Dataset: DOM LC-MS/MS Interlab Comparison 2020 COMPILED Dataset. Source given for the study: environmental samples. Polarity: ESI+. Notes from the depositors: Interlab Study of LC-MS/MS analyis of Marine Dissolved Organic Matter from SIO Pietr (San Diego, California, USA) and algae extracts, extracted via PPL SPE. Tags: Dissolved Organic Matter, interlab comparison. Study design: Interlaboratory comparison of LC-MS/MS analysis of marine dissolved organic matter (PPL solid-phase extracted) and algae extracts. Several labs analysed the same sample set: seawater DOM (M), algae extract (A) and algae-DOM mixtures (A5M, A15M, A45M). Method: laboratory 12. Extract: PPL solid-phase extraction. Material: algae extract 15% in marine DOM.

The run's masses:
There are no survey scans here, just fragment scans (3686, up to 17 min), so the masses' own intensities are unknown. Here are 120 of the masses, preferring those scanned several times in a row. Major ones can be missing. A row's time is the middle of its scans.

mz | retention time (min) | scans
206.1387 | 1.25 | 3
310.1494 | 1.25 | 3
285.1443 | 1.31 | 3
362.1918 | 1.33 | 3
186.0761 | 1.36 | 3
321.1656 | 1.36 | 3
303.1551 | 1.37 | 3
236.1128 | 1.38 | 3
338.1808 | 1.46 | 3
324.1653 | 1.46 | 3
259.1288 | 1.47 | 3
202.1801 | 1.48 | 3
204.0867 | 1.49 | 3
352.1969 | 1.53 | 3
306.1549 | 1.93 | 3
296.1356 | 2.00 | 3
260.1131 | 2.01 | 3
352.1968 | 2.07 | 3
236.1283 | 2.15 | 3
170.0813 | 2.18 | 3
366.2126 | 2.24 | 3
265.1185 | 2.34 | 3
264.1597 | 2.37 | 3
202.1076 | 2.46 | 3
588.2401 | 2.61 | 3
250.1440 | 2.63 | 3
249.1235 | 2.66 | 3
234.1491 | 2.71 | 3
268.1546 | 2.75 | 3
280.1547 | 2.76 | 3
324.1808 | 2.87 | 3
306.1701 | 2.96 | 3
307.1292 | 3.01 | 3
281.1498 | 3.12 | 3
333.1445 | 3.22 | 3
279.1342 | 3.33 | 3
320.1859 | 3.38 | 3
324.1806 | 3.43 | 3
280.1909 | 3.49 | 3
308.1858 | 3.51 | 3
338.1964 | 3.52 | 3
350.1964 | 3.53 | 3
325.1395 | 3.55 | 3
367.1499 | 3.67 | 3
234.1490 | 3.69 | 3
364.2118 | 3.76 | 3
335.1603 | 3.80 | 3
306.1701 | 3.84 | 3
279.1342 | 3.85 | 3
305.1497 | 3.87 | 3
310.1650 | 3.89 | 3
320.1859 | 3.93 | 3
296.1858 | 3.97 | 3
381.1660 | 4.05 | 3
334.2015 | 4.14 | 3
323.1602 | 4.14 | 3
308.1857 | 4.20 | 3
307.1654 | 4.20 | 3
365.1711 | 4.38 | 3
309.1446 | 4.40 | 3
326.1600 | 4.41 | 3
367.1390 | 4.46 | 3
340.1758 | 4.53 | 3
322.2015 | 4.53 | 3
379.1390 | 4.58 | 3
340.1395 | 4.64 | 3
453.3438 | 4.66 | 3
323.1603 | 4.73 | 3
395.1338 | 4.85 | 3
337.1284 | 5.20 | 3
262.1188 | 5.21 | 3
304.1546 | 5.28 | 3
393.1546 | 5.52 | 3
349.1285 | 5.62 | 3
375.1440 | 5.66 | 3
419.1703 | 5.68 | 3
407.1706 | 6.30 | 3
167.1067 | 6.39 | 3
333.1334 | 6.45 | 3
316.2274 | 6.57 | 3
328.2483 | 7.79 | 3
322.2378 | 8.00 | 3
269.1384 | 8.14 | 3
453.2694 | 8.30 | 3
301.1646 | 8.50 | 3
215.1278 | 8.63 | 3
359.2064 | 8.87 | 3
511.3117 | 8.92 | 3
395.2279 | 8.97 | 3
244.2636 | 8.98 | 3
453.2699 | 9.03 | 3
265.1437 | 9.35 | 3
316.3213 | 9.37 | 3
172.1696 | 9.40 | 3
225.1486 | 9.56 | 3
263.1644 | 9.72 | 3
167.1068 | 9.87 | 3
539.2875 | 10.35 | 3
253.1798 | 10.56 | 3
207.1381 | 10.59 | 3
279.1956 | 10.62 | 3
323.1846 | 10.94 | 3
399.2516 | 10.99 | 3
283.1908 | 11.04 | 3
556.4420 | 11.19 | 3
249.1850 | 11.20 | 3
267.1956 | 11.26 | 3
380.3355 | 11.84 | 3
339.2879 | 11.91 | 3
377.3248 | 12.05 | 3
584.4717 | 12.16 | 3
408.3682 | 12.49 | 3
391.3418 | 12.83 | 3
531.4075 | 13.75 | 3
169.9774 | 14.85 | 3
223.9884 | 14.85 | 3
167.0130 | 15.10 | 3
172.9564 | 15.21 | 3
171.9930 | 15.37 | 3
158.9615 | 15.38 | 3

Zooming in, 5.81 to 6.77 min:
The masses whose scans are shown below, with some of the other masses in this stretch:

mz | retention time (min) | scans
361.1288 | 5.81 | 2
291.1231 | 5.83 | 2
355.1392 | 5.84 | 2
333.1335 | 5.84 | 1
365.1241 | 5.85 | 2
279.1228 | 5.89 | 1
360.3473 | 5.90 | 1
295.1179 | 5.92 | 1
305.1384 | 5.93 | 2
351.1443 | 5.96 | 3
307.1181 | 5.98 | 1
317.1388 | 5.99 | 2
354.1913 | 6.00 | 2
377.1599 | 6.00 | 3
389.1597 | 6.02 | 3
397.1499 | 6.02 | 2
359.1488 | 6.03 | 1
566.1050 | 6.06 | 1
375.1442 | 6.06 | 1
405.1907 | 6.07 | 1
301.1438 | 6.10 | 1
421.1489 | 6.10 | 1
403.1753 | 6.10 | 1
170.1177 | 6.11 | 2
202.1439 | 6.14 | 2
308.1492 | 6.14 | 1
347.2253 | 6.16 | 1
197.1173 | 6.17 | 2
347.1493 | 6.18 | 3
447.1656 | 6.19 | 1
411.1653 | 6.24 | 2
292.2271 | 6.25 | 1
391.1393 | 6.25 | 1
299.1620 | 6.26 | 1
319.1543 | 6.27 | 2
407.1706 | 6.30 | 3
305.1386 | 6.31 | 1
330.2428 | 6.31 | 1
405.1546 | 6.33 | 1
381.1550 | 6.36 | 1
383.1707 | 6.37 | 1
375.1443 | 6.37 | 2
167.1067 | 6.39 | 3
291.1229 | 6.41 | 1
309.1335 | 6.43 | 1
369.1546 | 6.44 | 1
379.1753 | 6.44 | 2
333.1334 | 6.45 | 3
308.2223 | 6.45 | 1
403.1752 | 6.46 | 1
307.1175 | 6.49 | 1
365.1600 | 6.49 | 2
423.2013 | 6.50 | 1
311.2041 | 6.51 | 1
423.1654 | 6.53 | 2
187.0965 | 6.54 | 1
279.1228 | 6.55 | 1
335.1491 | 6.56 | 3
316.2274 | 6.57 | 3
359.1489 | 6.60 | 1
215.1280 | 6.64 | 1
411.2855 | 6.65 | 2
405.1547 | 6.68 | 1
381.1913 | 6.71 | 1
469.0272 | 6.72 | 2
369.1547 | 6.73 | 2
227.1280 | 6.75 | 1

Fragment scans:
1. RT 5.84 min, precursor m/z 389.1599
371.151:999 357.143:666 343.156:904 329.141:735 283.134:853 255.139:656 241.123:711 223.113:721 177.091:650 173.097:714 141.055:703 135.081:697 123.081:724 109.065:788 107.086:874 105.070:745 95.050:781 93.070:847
Likely formula C21H24O7 ([M+H]+, ion C21H25O7+).
Peaks:
93.070 C7H9+
95.050 C6H7O+
105.070 C8H9+
107.086 C8H11+
109.065 C7H9O+
135.081 C9H11O+
141.055 C7H9O3+
173.097 C12H13O+
177.091 C11H13O2+
223.113 C16H15O+
241.123 C16H17O2+
255.139 C17H19O2+
283.134 C18H19O3+
329.141 C19H21O5+ (C2H4O2 lost)
343.156 C20H23O5+ (CH2O2 lost)
371.151 C21H23O6+ (H2O lost)

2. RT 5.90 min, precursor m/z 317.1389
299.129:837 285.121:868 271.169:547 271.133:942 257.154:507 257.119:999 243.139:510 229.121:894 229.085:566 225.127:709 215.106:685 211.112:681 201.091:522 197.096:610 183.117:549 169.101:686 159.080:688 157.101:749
Composition C18H21O5+; not identified further.
Peaks:
157.101 C12H13+
159.080 C11H11O+
183.117 C14H15+
201.091 C13H13O2+
211.112 C15H15O+
225.127 C16H17O+ (C2H4O4 lost)
243.139 C16H19O2+ (C2H2O3 lost)
257.119 C16H17O3+ (C2H4O2 lost)
271.133 C17H19O3+ (CH2O2 lost)
299.129 C18H19O4+ (H2O lost)

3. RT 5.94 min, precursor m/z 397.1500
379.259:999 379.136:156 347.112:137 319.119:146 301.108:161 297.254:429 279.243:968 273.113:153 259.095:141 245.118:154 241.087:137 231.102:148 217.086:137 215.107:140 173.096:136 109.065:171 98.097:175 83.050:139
Probably not a sample metabolite as such: calcium adduct ion, CaC13H29N2O9+.

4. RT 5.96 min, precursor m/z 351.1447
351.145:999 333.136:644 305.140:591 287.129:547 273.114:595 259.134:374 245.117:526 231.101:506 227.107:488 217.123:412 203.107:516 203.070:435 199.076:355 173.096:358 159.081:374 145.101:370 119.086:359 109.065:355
Likely formula C18H22O7 ([M+H]+, ion C18H23O7+).
Peaks:
109.065 C7H9O+
119.086 C9H11+
159.081 C11H11O+
173.096 C12H13O+
199.076 C13H11O2+
203.070 C12H11O3+
203.107 C13H15O2+
217.123 C14H17O2+
227.107 C15H15O2+
259.134 C16H19O3+ (C2H4O4 lost)
287.129 C17H19O4+ (CH2O2 + H2O lost)
305.140 C17H21O5+ (CH2O2 lost)
351.145 C18H23O7+ precursor

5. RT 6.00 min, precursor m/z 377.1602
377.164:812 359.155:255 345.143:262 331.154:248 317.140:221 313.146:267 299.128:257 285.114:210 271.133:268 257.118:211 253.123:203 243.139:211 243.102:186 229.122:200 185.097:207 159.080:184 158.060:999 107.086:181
Neutral losses: C2H4O2 to 317.140, CH2O2 + H2O to 313.146. Fragments with one fitting formula: 107.086 C8H11+. No formula scored well. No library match.

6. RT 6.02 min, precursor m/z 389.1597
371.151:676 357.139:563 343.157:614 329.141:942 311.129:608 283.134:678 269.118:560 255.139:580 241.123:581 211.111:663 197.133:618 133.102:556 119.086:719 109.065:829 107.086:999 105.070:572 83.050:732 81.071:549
Likely formula C21H24O7 ([M+H]+, ion C21H25O7+).
Peaks:
81.071 C6H9+
83.050 C5H7O+
105.070 C8H9+
107.086 C8H11+
109.065 C7H9O+
119.086 C9H11+
197.133 C15H17+
241.123 C16H17O2+
255.139 C17H19O2+
269.118 C17H17O3+
283.134 C18H19O3+
311.129 C19H19O4+ (C2H6O3 lost)
371.151 C21H23O6+ (H2O lost)

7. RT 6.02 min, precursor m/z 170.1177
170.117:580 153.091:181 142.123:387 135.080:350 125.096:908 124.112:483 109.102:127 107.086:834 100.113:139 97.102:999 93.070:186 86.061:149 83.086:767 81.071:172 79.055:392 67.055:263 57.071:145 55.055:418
Level 3: related to the [M+H-H2O]+ ion of Azelaic acid, O=C(O)CCCCCCCC(=O)O, with +HN -O (-0.9840 Da). That gives C9H16NO2+. The scaffold is a hypothesis.
Peaks:
55.055 C4H7+
67.055 C5H7+
79.055 C6H7+ (C3H9NO2 lost)
81.071 C6H9+ (C3H7NO2 lost)
83.086 C6H11+ (C3H5NO2 lost)
93.070 C7H9+ (C2H7NO2 lost)
97.102 C7H13+ (C2H3NO2 lost)
100.113 C6H14N+ (C3H2O2 lost)
107.086 C8H11+ (CH5NO2 lost)
124.112 C8H14N+ (CH2O2 lost)
125.096 C8H13O+ (CH3NO lost)
135.080 C9H11O+ (H2O + NH3 lost)
153.091 C9H13O2+ (NH3 lost)
170.117 C9H16NO2+ precursor

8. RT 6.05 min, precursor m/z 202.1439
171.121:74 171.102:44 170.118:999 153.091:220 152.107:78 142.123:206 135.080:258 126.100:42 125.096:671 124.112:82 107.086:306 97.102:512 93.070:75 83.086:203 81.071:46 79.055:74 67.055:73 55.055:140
Likely formula C10H19NO3 ([M+H]+, ion C10H20NO3+). Class: Fatty Acyls.
Possible structures for C10H19NO3 [M+H]+ (probability):
methyl 9-amino-9-oxononanoate, COC(=O)CCCCCCCC(N)=O 0.42
10-amino-10-oxodecanoic acid, NC(=O)CCCCCCCCC(=O)O 0.03
8-amino-3,6-dimethyl-8-oxooctanoic acid, CC(CCC(C)CC(=O)O)CC(N)=O 0.03
none of these 0.52
Peaks:
55.055 C4H7+
67.055 C5H7+
79.055 C6H7+
81.071 C6H9+
83.086 C6H11+
93.070 C7H9+
97.102 C7H13+
107.086 C8H11+
124.112 C8H14N+ (C2H6O3 lost)
125.096 C8H13O+ (C2H7NO2 lost)
135.080 C9H11O+
142.123 C8H16NO+ (C2H4O2 lost)
152.107 C9H14NO+
153.091 C9H13O2+
170.118 C9H16NO2+ (CH4O lost)
171.102 C9H15O3+ (CH5N lost)

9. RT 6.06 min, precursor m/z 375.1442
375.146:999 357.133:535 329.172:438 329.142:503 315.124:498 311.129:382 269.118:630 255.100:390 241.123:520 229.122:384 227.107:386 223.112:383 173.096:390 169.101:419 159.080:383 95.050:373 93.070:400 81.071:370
Likely formula C20H22O7 ([M+H]+, ion C20H23O7+).
Peaks:
81.071 C6H9+
93.070 C7H9+
95.050 C6H7O+
159.080 C11H11O+
169.101 C13H13+
173.096 C12H13O+
223.112 C16H15O+
227.107 C15H15O2+
229.122 C15H17O2+
241.123 C16H17O2+
269.118 C17H17O3+
311.129 C19H19O4+ (CH2O2 + H2O lost)
315.124 C18H19O5+ (C2H4O2 lost)
375.146 C20H23O7+ precursor

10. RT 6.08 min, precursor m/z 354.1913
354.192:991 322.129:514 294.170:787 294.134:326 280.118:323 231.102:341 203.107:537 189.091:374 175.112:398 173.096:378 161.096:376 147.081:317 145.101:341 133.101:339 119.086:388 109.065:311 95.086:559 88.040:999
Likely formula C18H27NO6 ([M+H]+, ion C18H28NO6+).
Peaks:
88.040 C3H6NO2+
95.086 C7H11+
109.065 C7H9O+
119.086 C9H11+
145.101 C11H13+
147.081 C10H11O+
161.096 C11H13O+
173.096 C12H13O+
175.112 C12H15O+
189.091 C12H13O2+
203.107 C13H15O2+
280.118 C14H18NO5+ (C4H10O lost)
294.134 C15H20NO5+ (C3H8O lost)
294.170 C16H24NO4+ (C2H4O2 lost)
354.192 C18H28NO6+ precursor

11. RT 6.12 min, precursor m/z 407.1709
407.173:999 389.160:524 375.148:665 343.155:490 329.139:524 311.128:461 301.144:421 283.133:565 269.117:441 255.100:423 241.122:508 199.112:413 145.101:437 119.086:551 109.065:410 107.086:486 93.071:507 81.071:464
Likely formula C21H26O8 ([M+H]+, ion C21H27O8+).
Possible structures for C21H26O8 [M+H]+ (probability):
Ailantinol A, COC(=O)C(C)C1CC(=O)OC2CC3C(C)=CC(=O)C(O)C3(C)C3C(=O)OCC213 0.20
none of these 0.80
Peaks:
81.071 C6H9+
93.071 C7H9+
107.086 C8H11+
109.065 C7H9O+
119.086 C9H11+
145.101 C11H13+
199.112 C14H15O+
241.122 C16H17O2+
269.117 C17H17O3+
283.133 C18H19O3+
301.144 C18H21O4+
311.128 C19H19O4+
329.139 C19H21O5+ (C2H6O3 lost)
343.155 C20H23O5+ (CH2O2 + H2O lost)
389.160 C21H25O7+ (H2O lost)
407.173 C21H27O8+ precursor

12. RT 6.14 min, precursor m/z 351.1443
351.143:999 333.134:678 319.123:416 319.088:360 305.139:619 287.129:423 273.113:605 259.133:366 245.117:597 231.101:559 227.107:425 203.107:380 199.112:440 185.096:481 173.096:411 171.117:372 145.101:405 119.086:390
Composition C18H23O7+; not identified further.
Peaks:
119.086 C9H11+
145.101 C11H13+
171.117 C13H15+
173.096 C12H13O+
185.096 C13H13O+
199.112 C14H15O+
203.107 C13H15O2+
227.107 C15H15O2+
259.133 C16H19O3+ (C2H4O4 lost)
273.113 C16H17O4+ (C2H6O3 lost)
287.129 C17H19O4+ (CH2O2 + H2O lost)
305.139 C17H21O5+ (CH2O2 lost)
333.134 C18H21O6+ (H2O lost)
351.143 C18H23O7+ precursor

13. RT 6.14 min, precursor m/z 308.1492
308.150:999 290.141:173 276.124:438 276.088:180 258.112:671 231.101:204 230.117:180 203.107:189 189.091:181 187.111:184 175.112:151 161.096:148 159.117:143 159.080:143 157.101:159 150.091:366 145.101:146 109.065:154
Composition C16H22NO5+; not identified further.
Peaks:
109.065 C7H9O+
145.101 C11H13+
150.091 C9H12NO+
157.101 C12H13+
159.080 C11H11O+
159.117 C12H15+
161.096 C11H13O+
175.112 C12H15O+
189.091 C12H13O2+
203.107 C13H15O2+
258.112 C15H16NO3+
276.124 C15H18NO4+ (CH4O lost)
308.150 C16H22NO5+ precursor

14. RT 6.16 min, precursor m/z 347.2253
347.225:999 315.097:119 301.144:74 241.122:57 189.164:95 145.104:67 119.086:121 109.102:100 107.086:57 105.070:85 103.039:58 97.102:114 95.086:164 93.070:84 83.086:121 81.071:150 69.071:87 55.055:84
Formula C18H34O4S ([M+H]+), rings plus double bonds: 2. No structure assigned.
Peaks:
55.055 C4H7+
69.071 C5H9+
81.071 C6H9+
83.086 C6H11+
93.070 C7H9+
95.086 C7H11+
97.102 C7H13+
103.039 C4H7O3+
105.070 C8H9+
107.086 C8H11+
109.102 C8H13+
119.086 C9H11+
189.164 C14H21+
347.225 C18H35O4S+ precursor

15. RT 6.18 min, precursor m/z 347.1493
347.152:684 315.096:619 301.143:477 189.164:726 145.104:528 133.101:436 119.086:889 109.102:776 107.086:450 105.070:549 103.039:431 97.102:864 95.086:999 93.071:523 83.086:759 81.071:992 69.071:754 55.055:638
Composition C19H23O6+; not identified further.
Peaks:
55.055 C4H7+
69.071 C5H9+
81.071 C6H9+
83.086 C6H11+
93.071 C7H9+
95.086 C7H11+
97.102 C7H13+
103.039 C4H7O3+
105.070 C8H9+
107.086 C8H11+
109.102 C8H13+
119.086 C9H11+
301.143 C18H21O4+ (CH2O2 lost)
347.152 C19H23O6+ precursor

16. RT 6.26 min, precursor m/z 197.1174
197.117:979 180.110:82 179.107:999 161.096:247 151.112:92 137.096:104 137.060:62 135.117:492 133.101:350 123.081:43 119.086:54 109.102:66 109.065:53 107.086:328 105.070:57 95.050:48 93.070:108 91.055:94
Loliolide, C11H16O3, [M+H]+, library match (level 2). SMILES CC1(C)CC(O)CC2(C)OC(=O)C=C12. (Organoheterocyclic compounds / Benzofurans).
Peaks:
91.055 C7H7+
93.070 C7H9+
95.050 C6H7O+
105.070 C8H9+ (C3H8O3 lost)
107.086 C8H11+ (C3H6O3 lost)
109.065 C7H9O+ (C4H8O2 lost)
109.102 C8H13+ (C3H4O3 lost)
119.086 C9H11+ (C2H6O3 lost)
135.117 C10H15+ (CH2O3 lost)
137.060 C8H9O2+ (C3H8O lost)
137.096 C9H13O+ (C2H4O2 lost)
151.112 C10H15O+ (CH2O2 lost)
161.096 C11H13O+ (2 H2O lost)
179.107 C11H15O2+ (H2O lost)
197.117 C11H17O3+ precursor

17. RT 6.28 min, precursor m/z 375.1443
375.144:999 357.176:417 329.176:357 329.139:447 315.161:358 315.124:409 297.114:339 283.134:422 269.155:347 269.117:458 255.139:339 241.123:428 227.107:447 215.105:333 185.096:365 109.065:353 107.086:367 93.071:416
Likely formula C20H22O7 ([M+H]+, ion C20H23O7+).
Peaks:
93.071 C7H9+
107.086 C8H11+
109.065 C7H9O+
227.107 C15H15O2+
241.123 C16H17O2+
255.139 C17H19O2+
269.117 C17H17O3+
269.155 C18H21O2+
283.134 C18H19O3+ (C2H4O4 lost)
297.114 C18H17O4+ (C2H6O3 lost)
315.124 C18H19O5+ (C2H4O2 lost)
329.139 C19H21O5+ (CH2O2 lost)
375.144 C20H23O7+ precursor

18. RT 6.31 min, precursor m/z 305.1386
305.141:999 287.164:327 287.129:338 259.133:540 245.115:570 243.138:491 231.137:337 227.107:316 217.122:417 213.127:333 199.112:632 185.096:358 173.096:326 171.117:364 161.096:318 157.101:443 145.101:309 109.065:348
Composition C17H21O5+; not identified further.
Peaks:
109.065 C7H9O+
145.101 C11H13+
157.101 C12H13+
161.096 C11H13O+
171.117 C13H15+
173.096 C12H13O+
185.096 C13H13O+
199.112 C14H15O+
227.107 C15H15O2+ (C2H6O3 lost)
243.138 C16H19O2+ (CH2O3 lost)
287.129 C17H19O4+ (H2O lost)
305.141 C17H21O5+ precursor

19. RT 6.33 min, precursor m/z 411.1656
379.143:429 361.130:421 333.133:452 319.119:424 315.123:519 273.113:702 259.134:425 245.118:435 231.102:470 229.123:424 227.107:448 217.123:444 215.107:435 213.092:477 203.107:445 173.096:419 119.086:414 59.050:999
Likely formula C20H26O9 ([M+H]+, ion C20H27O9+).
Peaks:
59.050 C3H7O+
119.086 C9H11+
173.096 C12H13O+
203.107 C13H15O2+
213.092 C14H13O2+
215.107 C14H15O2+
217.123 C14H17O2+
227.107 C15H15O2+
229.123 C15H17O2+
231.102 C14H15O3+
245.118 C15H17O3+
259.134 C16H19O3+
273.113 C16H17O4+
315.123 C18H19O5+
319.119 C17H19O6+ (C3H8O3 lost)
333.133 C18H21O6+ (C2H6O3 lost)
361.130 C19H21O7+

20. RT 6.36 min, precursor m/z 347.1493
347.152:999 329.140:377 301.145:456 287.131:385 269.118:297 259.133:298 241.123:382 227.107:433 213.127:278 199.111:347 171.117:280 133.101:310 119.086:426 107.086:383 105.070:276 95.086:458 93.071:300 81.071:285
Composition C19H23O6+; not identified further.
Peaks:
81.071 C6H9+
93.071 C7H9+
95.086 C7H11+
105.070 C8H9+
107.086 C8H11+
119.086 C9H11+
171.117 C13H15+
213.127 C15H17O+
227.107 C15H15O2+
241.123 C16H17O2+
259.133 C16H19O3+ (C3H4O3 lost)
269.118 C17H17O3+ (C2H6O3 lost)
301.145 C18H21O4+ (CH2O2 lost)
329.140 C19H21O5+ (H2O lost)
347.152 C19H23O6+ precursor

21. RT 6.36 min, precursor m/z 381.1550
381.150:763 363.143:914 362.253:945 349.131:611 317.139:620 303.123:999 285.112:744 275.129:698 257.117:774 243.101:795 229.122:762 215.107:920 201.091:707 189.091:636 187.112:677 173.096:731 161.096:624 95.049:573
Likely formula C19H24O8 ([M+H]+, ion C19H25O8+).
Peaks:
95.049 C6H7O+
161.096 C11H13O+
173.096 C12H13O+
187.112 C13H15O+
189.091 C12H13O2+
201.091 C13H13O2+
215.107 C14H15O2+
229.122 C15H17O2+
275.129 C16H19O4+
285.112 C17H17O4+
303.123 C17H19O5+ (C2H6O3 lost)
317.139 C18H21O5+ (CH2O2 + H2O lost)

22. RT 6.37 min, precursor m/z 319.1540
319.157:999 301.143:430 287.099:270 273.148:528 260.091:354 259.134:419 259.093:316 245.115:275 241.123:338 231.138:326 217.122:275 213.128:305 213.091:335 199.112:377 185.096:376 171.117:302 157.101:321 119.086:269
Composition C18H23O5+; not identified further.
Peaks:
119.086 C9H11+
157.101 C12H13+
171.117 C13H15+
185.096 C13H13O+
199.112 C14H15O+
213.091 C14H13O2+
213.128 C15H17O+
241.123 C16H17O2+ (C2H6O3 lost)
259.134 C16H19O3+ (C2H4O2 lost)
273.148 C17H21O3+ (CH2O2 lost)
301.143 C18H21O4+ (H2O lost)
319.157 C18H23O5+ precursor

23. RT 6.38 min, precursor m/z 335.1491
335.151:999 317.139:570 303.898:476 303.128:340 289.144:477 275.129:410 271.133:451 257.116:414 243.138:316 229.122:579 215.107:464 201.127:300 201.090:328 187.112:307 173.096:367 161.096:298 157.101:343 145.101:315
Composition C18H23O6+; not identified further.
Peaks:
145.101 C11H13+
157.101 C12H13+
161.096 C11H13O+
173.096 C12H13O+
187.112 C13H15O+
201.127 C14H17O+
215.107 C14H15O2+
229.122 C15H17O2+
243.138 C16H19O2+ (C2H4O4 lost)
271.133 C17H19O3+ (CH2O2 + H2O lost)
275.129 C16H19O4+ (C2H4O2 lost)
289.144 C17H21O4+ (CH2O2 lost)
317.139 C18H21O5+ (H2O lost)
335.151 C18H23O6+ precursor

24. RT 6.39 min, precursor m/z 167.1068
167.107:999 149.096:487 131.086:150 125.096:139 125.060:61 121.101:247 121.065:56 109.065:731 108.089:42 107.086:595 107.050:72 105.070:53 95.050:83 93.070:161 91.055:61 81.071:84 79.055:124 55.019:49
Composition C10H15O2+; not identified further.
Peaks:
55.019 C3H3O+
79.055 C6H7+ (C4H8O2 lost)
81.071 C6H9+ (C4H6O2 lost)
91.055 C7H7+ (C3H8O2 lost)
93.070 C7H9+ (C3H6O2 lost)
95.050 C6H7O+ (C4H8O lost)
105.070 C8H9+ (C2H6O2 lost)
107.050 C7H7O+ (C3H8O lost)
107.086 C8H11+ (C2H4O2 lost)
109.065 C7H9O+ (C3H6O lost)
121.065 C8H9O+ (C2H6O lost)
125.060 C7H9O2+ (C3H6 lost)
125.096 C8H13O+ (C2H2O lost)
131.086 C10H11+ (2 H2O lost)
149.096 C10H13O+ (H2O lost)
167.107 C10H15O2+ precursor

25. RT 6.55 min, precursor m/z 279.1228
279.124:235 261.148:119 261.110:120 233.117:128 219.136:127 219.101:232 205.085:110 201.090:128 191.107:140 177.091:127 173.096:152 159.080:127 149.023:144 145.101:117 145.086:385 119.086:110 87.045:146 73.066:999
Likely formula C15H18O5 ([M+H]+, ion C15H19O5+).
Peaks:
73.066 C4H9O+
87.045 C4H7O2+
119.086 C9H11+
145.086 C7H13O3+
145.101 C11H13+
149.023 C8H5O3+
159.080 C11H11O+
173.096 C12H13O+
177.091 C11H13O2+
191.107 C12H15O2+ (C3H4O3 lost)
279.124 C15H19O5+ precursor

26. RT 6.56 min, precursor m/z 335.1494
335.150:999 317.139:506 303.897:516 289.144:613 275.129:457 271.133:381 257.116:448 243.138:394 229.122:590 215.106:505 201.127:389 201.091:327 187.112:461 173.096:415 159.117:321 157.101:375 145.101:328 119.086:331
Composition C18H23O6+; not identified further.
Peaks:
119.086 C9H11+
145.101 C11H13+
157.101 C12H13+
159.117 C12H15+
173.096 C12H13O+
187.112 C13H15O+
201.091 C13H13O2+
201.127 C14H17O+
229.122 C15H17O2+
243.138 C16H19O2+ (C2H4O4 lost)
271.133 C17H19O3+ (CH2O2 + H2O lost)
275.129 C16H19O4+ (C2H4O2 lost)
289.144 C17H21O4+ (CH2O2 lost)
317.139 C18H21O5+ (H2O lost)
335.150 C18H23O6+ precursor

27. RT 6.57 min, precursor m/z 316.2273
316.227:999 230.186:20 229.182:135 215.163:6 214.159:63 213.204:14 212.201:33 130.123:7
Composition C20H30NO2+; not identified further.
Peaks:
130.123 C7H16NO+
212.201 C13H26NO+
229.182 C16H23N+•
316.227 C20H30NO2+ precursor

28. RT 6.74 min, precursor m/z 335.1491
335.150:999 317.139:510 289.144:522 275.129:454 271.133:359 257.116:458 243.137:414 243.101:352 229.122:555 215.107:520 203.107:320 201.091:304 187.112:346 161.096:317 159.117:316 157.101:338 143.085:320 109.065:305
Composition C18H23O6+; not identified further.
Peaks:
109.065 C7H9O+
143.085 C11H11+
157.101 C12H13+
159.117 C12H15+
161.096 C11H13O+
187.112 C13H15O+
203.107 C13H15O2+
215.107 C14H15O2+
229.122 C15H17O2+
271.133 C17H19O3+ (CH2O2 + H2O lost)
275.129 C16H19O4+ (C2H4O2 lost)
289.144 C17H21O4+ (CH2O2 lost)
317.139 C18H21O5+ (H2O lost)
335.150 C18H23O6+ precursor

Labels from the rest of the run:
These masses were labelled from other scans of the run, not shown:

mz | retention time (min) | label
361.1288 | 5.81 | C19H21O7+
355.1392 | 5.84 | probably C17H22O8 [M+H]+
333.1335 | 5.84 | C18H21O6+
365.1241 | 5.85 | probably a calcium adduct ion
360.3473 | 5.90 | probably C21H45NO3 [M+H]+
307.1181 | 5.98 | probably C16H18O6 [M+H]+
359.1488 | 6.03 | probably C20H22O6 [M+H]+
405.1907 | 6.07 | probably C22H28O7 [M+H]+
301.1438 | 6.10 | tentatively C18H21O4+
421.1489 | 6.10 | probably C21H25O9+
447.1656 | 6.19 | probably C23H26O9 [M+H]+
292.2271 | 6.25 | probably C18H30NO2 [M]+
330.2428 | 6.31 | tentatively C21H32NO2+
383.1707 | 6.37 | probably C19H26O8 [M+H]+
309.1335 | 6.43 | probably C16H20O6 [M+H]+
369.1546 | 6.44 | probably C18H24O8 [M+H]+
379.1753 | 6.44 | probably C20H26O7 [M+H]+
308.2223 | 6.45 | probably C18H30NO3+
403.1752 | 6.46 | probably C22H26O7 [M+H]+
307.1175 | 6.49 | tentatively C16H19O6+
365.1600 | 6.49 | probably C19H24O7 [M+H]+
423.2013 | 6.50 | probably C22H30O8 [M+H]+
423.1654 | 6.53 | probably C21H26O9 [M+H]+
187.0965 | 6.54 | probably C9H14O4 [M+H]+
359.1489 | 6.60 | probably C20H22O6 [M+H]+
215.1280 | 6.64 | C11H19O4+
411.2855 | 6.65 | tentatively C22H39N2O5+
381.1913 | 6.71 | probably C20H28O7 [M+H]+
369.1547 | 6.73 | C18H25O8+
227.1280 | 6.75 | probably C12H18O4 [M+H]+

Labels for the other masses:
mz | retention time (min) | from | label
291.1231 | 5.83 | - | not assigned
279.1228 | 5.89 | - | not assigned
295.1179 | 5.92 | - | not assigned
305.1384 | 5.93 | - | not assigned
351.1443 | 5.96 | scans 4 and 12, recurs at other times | probably C18H22O7 [M+H]+ (perhaps background, or a peak's tail)
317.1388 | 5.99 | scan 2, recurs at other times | C18H21O5+ (perhaps background, or a peak's tail)
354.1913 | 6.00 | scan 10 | probably C18H27NO6 [M+H]+
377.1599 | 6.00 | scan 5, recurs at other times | not assigned (perhaps background, or a peak's tail)
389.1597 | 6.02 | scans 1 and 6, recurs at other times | probably C21H24O7 [M+H]+ (perhaps background, or a peak's tail)
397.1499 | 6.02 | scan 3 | probably a calcium adduct ion
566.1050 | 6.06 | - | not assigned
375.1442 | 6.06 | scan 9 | probably C20H22O7 [M+H]+
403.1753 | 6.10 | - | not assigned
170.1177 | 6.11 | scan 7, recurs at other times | C9H16NO2+ (perhaps background, or a peak's tail)
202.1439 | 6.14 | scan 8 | probably C10H19NO3 [M+H]+
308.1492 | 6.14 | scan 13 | C16H22NO5+
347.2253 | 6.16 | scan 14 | probably C18H34O4S [M+H]+
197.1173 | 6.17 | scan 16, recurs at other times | putatively Loliolide, C11H16O3 [M+H]+ (perhaps background, or a peak's tail)
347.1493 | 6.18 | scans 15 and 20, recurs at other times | C19H23O6+ (perhaps background, or a peak's tail)
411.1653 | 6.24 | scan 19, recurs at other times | probably C20H26O9 [M+H]+ (perhaps background, or a peak's tail)
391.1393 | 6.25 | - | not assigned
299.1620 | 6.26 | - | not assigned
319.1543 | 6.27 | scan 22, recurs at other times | C18H23O5+ (perhaps background, or a peak's tail)
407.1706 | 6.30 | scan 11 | probably C21H26O8 [M+H]+
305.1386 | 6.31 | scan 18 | C17H21O5+
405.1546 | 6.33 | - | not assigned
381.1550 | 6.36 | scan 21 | probably C19H24O8 [M+H]+
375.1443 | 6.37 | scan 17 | probably C20H22O7 [M+H]+
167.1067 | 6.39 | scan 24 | C10H15O2+
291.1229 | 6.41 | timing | probably [M+H-H2O]+ of the molecule that gives 309.1335 (C16H20O6)
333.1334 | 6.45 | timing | probably [M+H-2H2O]+ of the molecule that gives 369.1546 (C18H24O8)
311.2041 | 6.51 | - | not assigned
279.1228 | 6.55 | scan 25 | probably C15H18O5 [M+H]+
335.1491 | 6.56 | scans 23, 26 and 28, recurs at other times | C18H23O6+ (perhaps background, or a peak's tail)
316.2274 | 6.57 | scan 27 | C20H30NO2+
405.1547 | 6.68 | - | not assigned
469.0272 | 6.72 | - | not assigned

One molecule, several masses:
- At 6.43 min, 2 masses probably come from one molecule, C16H20O6: 309.1335 [M+H]+ and 291.1229 [M+H-H2O]+.
- At 6.44 min, 2 masses probably come from one molecule, C18H24O8: 369.1546 [M+H]+ and 333.1334 [M+H-2H2O]+.